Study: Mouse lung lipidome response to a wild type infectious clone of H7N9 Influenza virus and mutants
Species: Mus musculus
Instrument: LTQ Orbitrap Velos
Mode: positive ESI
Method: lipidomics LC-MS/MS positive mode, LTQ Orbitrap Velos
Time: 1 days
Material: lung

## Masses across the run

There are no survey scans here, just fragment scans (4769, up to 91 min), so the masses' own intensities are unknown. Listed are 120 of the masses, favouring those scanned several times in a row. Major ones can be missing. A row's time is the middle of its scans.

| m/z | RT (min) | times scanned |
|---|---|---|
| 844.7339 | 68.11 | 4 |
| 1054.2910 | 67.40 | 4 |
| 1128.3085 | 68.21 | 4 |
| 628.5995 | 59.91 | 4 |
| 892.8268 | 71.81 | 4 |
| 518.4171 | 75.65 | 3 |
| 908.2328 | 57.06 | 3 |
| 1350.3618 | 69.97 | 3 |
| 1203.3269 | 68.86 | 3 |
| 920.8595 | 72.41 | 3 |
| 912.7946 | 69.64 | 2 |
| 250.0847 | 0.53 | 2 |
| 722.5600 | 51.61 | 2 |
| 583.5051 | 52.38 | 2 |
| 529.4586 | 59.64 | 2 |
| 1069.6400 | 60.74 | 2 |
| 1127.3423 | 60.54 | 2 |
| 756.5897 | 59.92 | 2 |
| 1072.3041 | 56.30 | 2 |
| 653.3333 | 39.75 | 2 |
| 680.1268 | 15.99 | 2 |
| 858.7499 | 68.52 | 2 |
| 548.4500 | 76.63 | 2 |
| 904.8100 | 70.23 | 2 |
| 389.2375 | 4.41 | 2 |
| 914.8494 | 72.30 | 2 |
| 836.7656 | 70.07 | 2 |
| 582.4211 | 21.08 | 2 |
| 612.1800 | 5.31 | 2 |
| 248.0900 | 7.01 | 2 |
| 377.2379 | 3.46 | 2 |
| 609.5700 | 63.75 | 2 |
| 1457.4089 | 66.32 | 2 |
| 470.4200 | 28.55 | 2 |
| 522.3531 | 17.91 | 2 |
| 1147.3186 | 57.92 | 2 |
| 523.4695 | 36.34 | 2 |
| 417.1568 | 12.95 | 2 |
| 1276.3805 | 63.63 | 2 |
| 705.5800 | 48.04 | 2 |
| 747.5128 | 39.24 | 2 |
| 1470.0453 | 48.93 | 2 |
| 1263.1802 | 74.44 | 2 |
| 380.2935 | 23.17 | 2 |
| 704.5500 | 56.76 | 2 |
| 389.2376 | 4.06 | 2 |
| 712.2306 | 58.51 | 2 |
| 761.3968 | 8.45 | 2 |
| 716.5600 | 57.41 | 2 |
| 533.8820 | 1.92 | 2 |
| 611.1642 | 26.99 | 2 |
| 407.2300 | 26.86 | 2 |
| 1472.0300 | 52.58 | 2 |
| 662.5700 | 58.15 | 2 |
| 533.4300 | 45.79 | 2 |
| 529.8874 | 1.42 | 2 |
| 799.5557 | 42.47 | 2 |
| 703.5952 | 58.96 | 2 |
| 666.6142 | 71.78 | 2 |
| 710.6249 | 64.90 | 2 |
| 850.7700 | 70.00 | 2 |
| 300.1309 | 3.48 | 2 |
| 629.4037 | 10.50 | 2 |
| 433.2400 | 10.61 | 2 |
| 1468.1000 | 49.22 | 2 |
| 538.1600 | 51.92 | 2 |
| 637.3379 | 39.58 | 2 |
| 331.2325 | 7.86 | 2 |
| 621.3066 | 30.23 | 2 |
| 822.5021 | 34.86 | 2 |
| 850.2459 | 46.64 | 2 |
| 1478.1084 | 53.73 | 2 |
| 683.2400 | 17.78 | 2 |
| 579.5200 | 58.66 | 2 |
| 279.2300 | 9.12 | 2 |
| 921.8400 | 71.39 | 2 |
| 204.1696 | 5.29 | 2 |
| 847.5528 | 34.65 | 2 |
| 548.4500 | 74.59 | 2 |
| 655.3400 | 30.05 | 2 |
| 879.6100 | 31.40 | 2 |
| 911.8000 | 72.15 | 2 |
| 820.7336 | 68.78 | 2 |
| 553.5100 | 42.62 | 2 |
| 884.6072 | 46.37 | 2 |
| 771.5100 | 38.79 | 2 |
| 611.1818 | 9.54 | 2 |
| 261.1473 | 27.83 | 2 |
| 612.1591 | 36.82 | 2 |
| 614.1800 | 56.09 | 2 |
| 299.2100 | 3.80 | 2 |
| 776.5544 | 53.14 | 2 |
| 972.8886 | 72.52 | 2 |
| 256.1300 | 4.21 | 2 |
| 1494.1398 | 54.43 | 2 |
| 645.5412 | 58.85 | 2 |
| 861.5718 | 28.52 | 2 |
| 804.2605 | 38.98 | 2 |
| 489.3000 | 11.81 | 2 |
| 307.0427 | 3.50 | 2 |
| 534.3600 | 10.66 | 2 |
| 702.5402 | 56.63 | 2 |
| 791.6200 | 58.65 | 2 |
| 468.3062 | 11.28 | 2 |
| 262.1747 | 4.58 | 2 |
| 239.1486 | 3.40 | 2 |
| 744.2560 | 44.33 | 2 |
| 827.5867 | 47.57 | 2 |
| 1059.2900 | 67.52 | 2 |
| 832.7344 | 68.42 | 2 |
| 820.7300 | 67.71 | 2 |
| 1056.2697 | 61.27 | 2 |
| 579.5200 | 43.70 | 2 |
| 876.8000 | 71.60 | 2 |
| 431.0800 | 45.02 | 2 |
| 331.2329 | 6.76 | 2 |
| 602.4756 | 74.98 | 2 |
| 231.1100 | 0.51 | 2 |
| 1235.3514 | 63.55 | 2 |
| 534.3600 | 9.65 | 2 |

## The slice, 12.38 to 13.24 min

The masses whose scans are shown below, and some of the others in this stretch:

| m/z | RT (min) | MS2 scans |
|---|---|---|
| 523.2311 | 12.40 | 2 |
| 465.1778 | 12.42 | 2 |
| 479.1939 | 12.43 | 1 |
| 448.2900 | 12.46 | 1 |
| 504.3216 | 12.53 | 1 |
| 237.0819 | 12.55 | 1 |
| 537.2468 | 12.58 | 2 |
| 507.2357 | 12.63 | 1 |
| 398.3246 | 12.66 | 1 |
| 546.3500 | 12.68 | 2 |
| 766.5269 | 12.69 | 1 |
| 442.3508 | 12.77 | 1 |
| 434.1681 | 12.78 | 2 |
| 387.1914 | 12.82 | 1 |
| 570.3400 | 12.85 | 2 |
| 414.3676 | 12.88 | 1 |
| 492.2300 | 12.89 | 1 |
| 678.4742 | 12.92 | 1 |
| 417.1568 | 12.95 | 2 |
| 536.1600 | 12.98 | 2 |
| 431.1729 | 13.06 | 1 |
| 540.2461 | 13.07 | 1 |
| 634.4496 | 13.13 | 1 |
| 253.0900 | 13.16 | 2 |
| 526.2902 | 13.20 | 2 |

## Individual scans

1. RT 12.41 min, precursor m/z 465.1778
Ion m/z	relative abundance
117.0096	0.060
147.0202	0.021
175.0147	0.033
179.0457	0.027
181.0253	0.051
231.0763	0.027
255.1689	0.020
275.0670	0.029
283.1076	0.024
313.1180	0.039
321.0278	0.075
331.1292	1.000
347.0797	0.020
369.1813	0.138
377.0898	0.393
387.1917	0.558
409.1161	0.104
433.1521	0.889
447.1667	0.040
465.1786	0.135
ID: Neutral losses: CH4O to 433.1521, C4H8 to 409.1161.

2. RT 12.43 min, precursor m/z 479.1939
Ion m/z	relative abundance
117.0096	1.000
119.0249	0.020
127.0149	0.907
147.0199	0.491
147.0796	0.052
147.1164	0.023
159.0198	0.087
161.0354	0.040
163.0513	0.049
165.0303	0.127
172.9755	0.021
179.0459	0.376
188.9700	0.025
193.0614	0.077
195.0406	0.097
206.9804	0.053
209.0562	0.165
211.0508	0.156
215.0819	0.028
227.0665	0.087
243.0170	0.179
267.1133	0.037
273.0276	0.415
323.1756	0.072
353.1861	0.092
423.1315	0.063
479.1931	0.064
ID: Likely formula C21H36O8P2 ([M+H]+, ion C21H37O8P2+).
Candidates for C21H36O8P2 [M+H]+, with the chance of each: COP(=O)(OC)OCC1(CO)COP(Oc2ccc(C(C)(C)C)cc2C(C)(C)C)OC1 (in silico) 13%; something else 87%
Fragment ions: 479.1931: C21H37O8P2+ (precursor); 423.1315: C17H29O8P2+ (loss of C4H8); 353.1861: C19H30O4P+ (loss of C2H7O4P); 323.1756: C18H28O3P+ (loss of C3H9O5P); 273.0276: C7H15O7P2+; 243.0170: C6H13O6P2+; 211.0508: C10H12O3P+; 209.0562: C7H14O5P+; 206.9804: C2H9O7P2+; 195.0406: C6H12O5P+; 193.0614: C7H14O4P+; 179.0459: C6H12O4P+; 165.0303: C5H10O4P+; 163.0513: C6H12O3P+; 161.0354: C6H10O3P+; 159.0198: C6H8O3P+; 147.0796: C10H11O+; 147.0199: C5H8O3P+; 127.0149: C2H8O4P+

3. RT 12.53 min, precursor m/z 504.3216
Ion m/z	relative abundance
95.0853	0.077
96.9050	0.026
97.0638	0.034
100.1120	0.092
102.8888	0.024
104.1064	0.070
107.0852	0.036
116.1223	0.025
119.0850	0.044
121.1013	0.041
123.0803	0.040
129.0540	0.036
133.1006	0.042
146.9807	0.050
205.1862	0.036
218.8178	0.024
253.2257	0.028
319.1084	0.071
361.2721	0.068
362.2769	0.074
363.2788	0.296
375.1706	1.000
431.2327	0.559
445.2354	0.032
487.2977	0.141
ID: Ion formula probably C29H47NO4P+.
Candidates for C29H43O4P [M+NH4]+, with the chance of each: CC(C)(C)c1cc2c(c(C(C)(C)C)c1)OP(=O)(O)Oc1c(cc(C(C)(C)C)cc1C(C)(C)C)C2 29%; COP1(=O)Oc2c(cc(C(C)(C)C)cc2C(C)(C)C)-c2cc(C(C)(C)C)cc(C(C)(C)C)c2O1 4%; something else 67%
Fragment ions: 487.2977: C29H44O4P+ (loss of NH3); 431.2327: C25H36O4P+ (loss of C4H11N); 375.1706: C21H28O4P+ (loss of C8H19N); 319.1084: C17H20O4P+ (loss of C12H27N); 133.1006: C10H13+; 123.0803: C8H11O+; 121.1013: C9H13+; 119.0850: C9H11+; 95.0853: C7H11+

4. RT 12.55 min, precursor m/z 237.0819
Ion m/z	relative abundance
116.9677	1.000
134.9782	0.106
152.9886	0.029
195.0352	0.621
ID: Likely inorganic or metal-containing ion.

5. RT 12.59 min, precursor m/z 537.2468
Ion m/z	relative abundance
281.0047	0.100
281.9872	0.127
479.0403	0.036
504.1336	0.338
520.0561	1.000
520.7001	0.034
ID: Likely siloxane background ion. This scan alone may not settle the call.

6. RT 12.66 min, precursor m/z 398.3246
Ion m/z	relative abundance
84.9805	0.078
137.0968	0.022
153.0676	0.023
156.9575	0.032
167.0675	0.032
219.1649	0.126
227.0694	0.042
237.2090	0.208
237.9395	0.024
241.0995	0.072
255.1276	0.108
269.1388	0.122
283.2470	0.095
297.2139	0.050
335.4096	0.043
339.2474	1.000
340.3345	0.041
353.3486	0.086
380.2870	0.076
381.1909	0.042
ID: Ion formula C23H44NO4+; adduct and structure open. This scan alone may not settle the call. Much of the strong signal is not assigned to this ion.

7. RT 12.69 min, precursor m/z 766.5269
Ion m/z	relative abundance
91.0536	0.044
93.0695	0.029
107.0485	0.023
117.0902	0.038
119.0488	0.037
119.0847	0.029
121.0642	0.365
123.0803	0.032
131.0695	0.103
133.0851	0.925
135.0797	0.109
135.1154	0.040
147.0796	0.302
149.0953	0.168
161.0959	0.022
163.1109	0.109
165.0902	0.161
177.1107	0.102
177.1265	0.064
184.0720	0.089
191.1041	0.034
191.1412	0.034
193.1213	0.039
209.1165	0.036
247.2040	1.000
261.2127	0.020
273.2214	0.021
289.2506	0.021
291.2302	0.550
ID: [M+NH4]+ of C39H72O13; a weak lead is CCCCCCCCCc1ccc(OCCOCCOCCOCCOCCOCCOCCOCCOCCOCCOCCOCCO)cc1 or something close to it. Class: Phenol ethers.
Candidates for C39H72O13 [M+NH4]+, with the chance of each: CCCCCCCCCc1ccc(OCCOCCOCCOCCOCCOCCOCCOCCOCCOCCOCCOCCO)cc1 28%; CCC(C)CCC(CC)c1ccc(OCCOCCOCCOCCOCCOCCOCCOCCOCCOCCOCCOCCO)cc1 4%; CCCCCCC(C)(C)c1ccc(OCCOCCOCCOCCOCCOCCOCCOCCOCCOCCOCCOCCO)cc1 3%; something else 65%
Fragment ions: 291.2302: C19H31O2+; 247.2040: C17H27O+; 177.1265: C12H17O+; 177.1107: C8H17O4+; 165.0902: C10H13O2+; 163.1109: C11H15O+; 149.0953: C10H13O+; 147.0796: C10H11O+; 135.1154: C10H15+; 135.0797: C9H11O+; 133.0851: C6H13O3+; 131.0695: C6H11O3+; 121.0642: C8H9O+; 91.0536: C7H7+

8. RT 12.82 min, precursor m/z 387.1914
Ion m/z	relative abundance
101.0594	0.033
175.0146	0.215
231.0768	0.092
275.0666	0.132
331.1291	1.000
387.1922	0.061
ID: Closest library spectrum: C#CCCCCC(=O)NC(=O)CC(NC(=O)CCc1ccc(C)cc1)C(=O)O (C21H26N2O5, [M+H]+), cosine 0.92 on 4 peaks; too weak to name it. Candidate ion formulas, none certain: C19H32O6P+, score 0.44. Neutral losses: C4H8 to 331.1291.

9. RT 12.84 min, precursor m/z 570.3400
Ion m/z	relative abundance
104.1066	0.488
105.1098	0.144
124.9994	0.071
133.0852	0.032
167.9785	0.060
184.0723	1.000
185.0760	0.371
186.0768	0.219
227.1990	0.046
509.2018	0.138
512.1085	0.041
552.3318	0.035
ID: Tentatively the lipid LPC 22:6 (C30H50NO7P, [M+H]+). The selected precursor is its M+2 isotope peak.

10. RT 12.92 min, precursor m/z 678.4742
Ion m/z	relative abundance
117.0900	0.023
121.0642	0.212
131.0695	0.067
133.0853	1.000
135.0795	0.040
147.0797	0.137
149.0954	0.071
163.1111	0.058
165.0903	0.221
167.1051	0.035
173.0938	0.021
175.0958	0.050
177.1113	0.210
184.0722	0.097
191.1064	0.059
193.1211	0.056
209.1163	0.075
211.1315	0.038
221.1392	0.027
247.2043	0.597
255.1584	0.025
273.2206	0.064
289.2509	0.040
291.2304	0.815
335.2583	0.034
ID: [M+NH4]+ of C35H64O11; a weak lead is CCCCCCCCCc1ccc(OCCOCCOCCOCCOCCOCCOCCOCCOCCOCCO)cc1 or something close to it.
Candidates for C35H64O11 [M+NH4]+, with the chance of each: CCCCCCCCCc1ccc(OCCOCCOCCOCCOCCOCCOCCOCCOCCOCCO)cc1 19%; CC(C)CC(C)CC(C)c1ccc(OCCOCCOCCOCCOCCOCCOCCOCCOCCOCCO)cc1 6%; CCC(C)CCC(CC)c1ccc(OCCOCCOCCOCCOCCOCCOCCOCCOCCOCCO)cc1 6%; CCCCCCC(C)(C)c1ccc(OCCOCCOCCOCCOCCOCCOCCOCCOCCOCCO)cc1 4%; CC(C)CCCCCCc1ccc(OCCOCCOCCOCCOCCOCCOCCOCCOCCOCCO)cc1 3%; something else 62%
Fragment ions: 291.2304: C19H31O2+; 273.2206: C19H29O+; 247.2043: C17H27O+; 209.1163: C12H17O3+; 193.1211: C12H17O2+; 191.1064: C12H15O2+; 177.1113: C8H17O4+; 175.0958: C8H15O4+; 165.0903: C10H13O2+; 163.1111: C11H15O+; 149.0954: C10H13O+; 147.0797: C10H11O+; 133.0853: C6H13O3+; 131.0695: C6H11O3+; 121.0642: C8H9O+

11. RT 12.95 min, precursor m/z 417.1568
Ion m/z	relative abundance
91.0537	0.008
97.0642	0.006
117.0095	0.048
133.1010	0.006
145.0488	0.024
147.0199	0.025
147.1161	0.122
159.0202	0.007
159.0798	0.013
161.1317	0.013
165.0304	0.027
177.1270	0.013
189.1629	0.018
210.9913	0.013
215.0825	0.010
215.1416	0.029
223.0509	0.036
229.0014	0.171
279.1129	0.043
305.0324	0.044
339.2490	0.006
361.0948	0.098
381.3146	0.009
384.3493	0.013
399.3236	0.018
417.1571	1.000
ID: Likely formula C19H30O6P2 ([M+H]+, ion C19H31O6P2+).
Candidates for C19H30O6P2 [M+H]+, with the chance of each: CC(C)(C)c1ccc(OP2OCC3(COP(O)OC3)CO2)c(C(C)(C)C)c1 57%; something else 43%
Fragment ions: 417.1571: C19H31O6P2+ (precursor); 361.0948: C15H23O6P2+ (loss of C4H8); 305.0324: C11H15O6P2+ (loss of C8H16); 279.1129: C15H20O3P+ (loss of C4H11O3P); 229.0014: C5H11O6P2+ (loss of C14H20); 223.0509: C11H12O3P+ (loss of C8H19O3P); 215.1416: C15H19O+; 215.0825: C10H16O3P+; 210.9913: C5H9O5P2+; 189.1629: C14H21+; 177.1270: C12H17O+; 161.1317: C12H17+; 159.0798: C11H11O+; 159.0202: C6H8O3P+; 147.1161: C11H15+; 147.0199: C5H8O3P+; 91.0537: C7H7+

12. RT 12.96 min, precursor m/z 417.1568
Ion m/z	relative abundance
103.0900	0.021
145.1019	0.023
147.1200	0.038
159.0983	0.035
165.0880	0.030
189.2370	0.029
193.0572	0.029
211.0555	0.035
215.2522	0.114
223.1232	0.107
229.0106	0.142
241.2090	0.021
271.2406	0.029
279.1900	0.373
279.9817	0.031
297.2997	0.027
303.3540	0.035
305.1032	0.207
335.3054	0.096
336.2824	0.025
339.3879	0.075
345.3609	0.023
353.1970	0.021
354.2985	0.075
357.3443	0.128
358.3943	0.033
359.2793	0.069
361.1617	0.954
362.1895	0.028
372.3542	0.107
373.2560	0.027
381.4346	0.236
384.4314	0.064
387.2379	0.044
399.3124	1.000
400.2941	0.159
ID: Ion formula probably C19H31O6P2+. This scan alone may not settle the call. Much of the strong signal is not assigned to this ion.

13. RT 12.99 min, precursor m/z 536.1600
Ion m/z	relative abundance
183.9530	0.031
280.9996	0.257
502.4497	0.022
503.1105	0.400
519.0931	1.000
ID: Likely siloxane background ion. This scan alone may not settle the call.

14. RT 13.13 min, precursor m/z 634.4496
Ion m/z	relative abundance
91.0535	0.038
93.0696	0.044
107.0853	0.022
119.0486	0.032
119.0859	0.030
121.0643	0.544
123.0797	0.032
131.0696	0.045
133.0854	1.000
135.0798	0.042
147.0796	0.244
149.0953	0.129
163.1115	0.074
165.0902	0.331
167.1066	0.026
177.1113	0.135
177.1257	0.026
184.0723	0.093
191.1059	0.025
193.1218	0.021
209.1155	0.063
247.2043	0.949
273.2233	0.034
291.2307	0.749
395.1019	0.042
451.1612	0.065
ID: [M+NH4]+ of C33H60O10: Nonoxynol-9, CCCCCCCCCc1ccc(OCCOCCOCCOCCOCCOCCOCCOCCOCCO)cc1, or an isomer much like it. Class: Phenol ethers.
Candidates for C33H60O10 [M+NH4]+, with the chance of each: Nonoxynol-9, CCCCCCCCCc1ccc(OCCOCCOCCOCCOCCOCCOCCOCCOCCO)cc1 25%; CCC(C)CCC(CC)c1ccc(OCCOCCOCCOCCOCCOCCOCCOCCOCCO)cc1 7%; CCC(C)CC(C)(CC)c1ccc(OCCOCCOCCOCCOCCOCCOCCOCCOCCO)cc1 6%; CCCCCCC(C)(C)c1ccc(OCCOCCOCCOCCOCCOCCOCCOCCOCCO)cc1 5%; something else 57%
Fragment ions: 291.2307: C19H31O2+; 247.2043: C17H27O+; 209.1155: C12H17O3+; 177.1113: C8H17O4+; 165.0902: C10H13O2+; 163.1115: C11H15O+; 149.0953: C10H13O+; 147.0796: C10H11O+; 135.0798: C9H11O+; 133.0854: C6H13O3+; 131.0696: C6H11O3+; 121.0643: C8H9O+; 93.0696: C7H9+

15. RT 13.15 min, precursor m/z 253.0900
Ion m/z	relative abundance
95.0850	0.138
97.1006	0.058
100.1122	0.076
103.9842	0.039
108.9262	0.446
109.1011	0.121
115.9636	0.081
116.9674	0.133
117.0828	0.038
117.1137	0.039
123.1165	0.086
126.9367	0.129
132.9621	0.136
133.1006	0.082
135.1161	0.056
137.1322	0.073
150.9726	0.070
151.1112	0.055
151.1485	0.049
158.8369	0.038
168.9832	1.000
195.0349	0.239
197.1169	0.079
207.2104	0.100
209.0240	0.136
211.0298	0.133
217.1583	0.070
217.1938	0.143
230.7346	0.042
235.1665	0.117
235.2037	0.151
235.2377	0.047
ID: By mass alone: 151.1112 C10H15O+, 135.1161 C10H15+, 133.1006 C10H13+, 123.1165 C9H15+, 109.1011 C8H13+, 97.1006 C7H13+, 95.0850 C7H11+.

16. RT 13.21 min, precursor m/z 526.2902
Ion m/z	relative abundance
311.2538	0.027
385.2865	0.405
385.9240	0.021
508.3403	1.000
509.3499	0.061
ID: Ion formula C27H45NO7P+; adduct and structure open. This scan alone may not settle the call. Much of the strong signal is not assigned to this ion.

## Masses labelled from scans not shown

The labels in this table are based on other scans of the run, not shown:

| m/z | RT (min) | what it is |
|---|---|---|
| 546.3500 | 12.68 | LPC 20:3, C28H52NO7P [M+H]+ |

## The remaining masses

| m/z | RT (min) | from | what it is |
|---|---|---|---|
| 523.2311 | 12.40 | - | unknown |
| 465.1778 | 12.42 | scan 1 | unknown |
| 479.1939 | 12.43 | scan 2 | probably C21H36O8P2 [M+H]+ |
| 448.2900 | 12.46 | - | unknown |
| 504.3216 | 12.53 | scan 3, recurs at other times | tentatively C29H47NO4P+ (perhaps background, or a peak's tail) |
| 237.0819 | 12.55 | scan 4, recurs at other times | probably an inorganic or metal-containing ion (perhaps background, or a peak's tail) |
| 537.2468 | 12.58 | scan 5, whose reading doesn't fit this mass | unknown |
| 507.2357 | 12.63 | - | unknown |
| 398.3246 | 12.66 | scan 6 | probably C23H44NO4+ (the spectrum may be mixed) |
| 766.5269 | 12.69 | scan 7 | tentatively CCCCCCCCCc1ccc(OCCOCCOCCOCCOCCOCCOCCOCCOCCOCCOCCOCCO)cc1 or an isomer, C39H72O13 [M+NH4]+, usually a lab contaminant |
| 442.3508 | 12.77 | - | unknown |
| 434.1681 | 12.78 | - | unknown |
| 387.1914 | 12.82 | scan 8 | unknown |
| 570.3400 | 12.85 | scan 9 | perhaps an isotope peak of C30H51NO7P+ |
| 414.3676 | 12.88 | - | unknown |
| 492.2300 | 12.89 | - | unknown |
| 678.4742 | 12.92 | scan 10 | tentatively CCCCCCCCCc1ccc(OCCOCCOCCOCCOCCOCCOCCOCCOCCOCCO)cc1 or an isomer, C35H64O11 [M+NH4]+, usually a lab contaminant |
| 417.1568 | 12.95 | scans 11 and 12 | probably C19H30O6P2 [M+H]+ |
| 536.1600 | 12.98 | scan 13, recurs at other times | probably a siloxane background ion (perhaps background, or a peak's tail) |
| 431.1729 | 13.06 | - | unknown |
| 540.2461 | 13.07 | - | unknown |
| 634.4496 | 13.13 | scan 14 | Nonoxynol-9 or an isomer, C33H60O10 [M+NH4]+, usually a lab contaminant |
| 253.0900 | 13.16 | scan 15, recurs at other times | unknown (perhaps background, or a peak's tail) |
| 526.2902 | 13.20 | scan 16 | probably C27H45NO7P+ (the spectrum may be mixed) |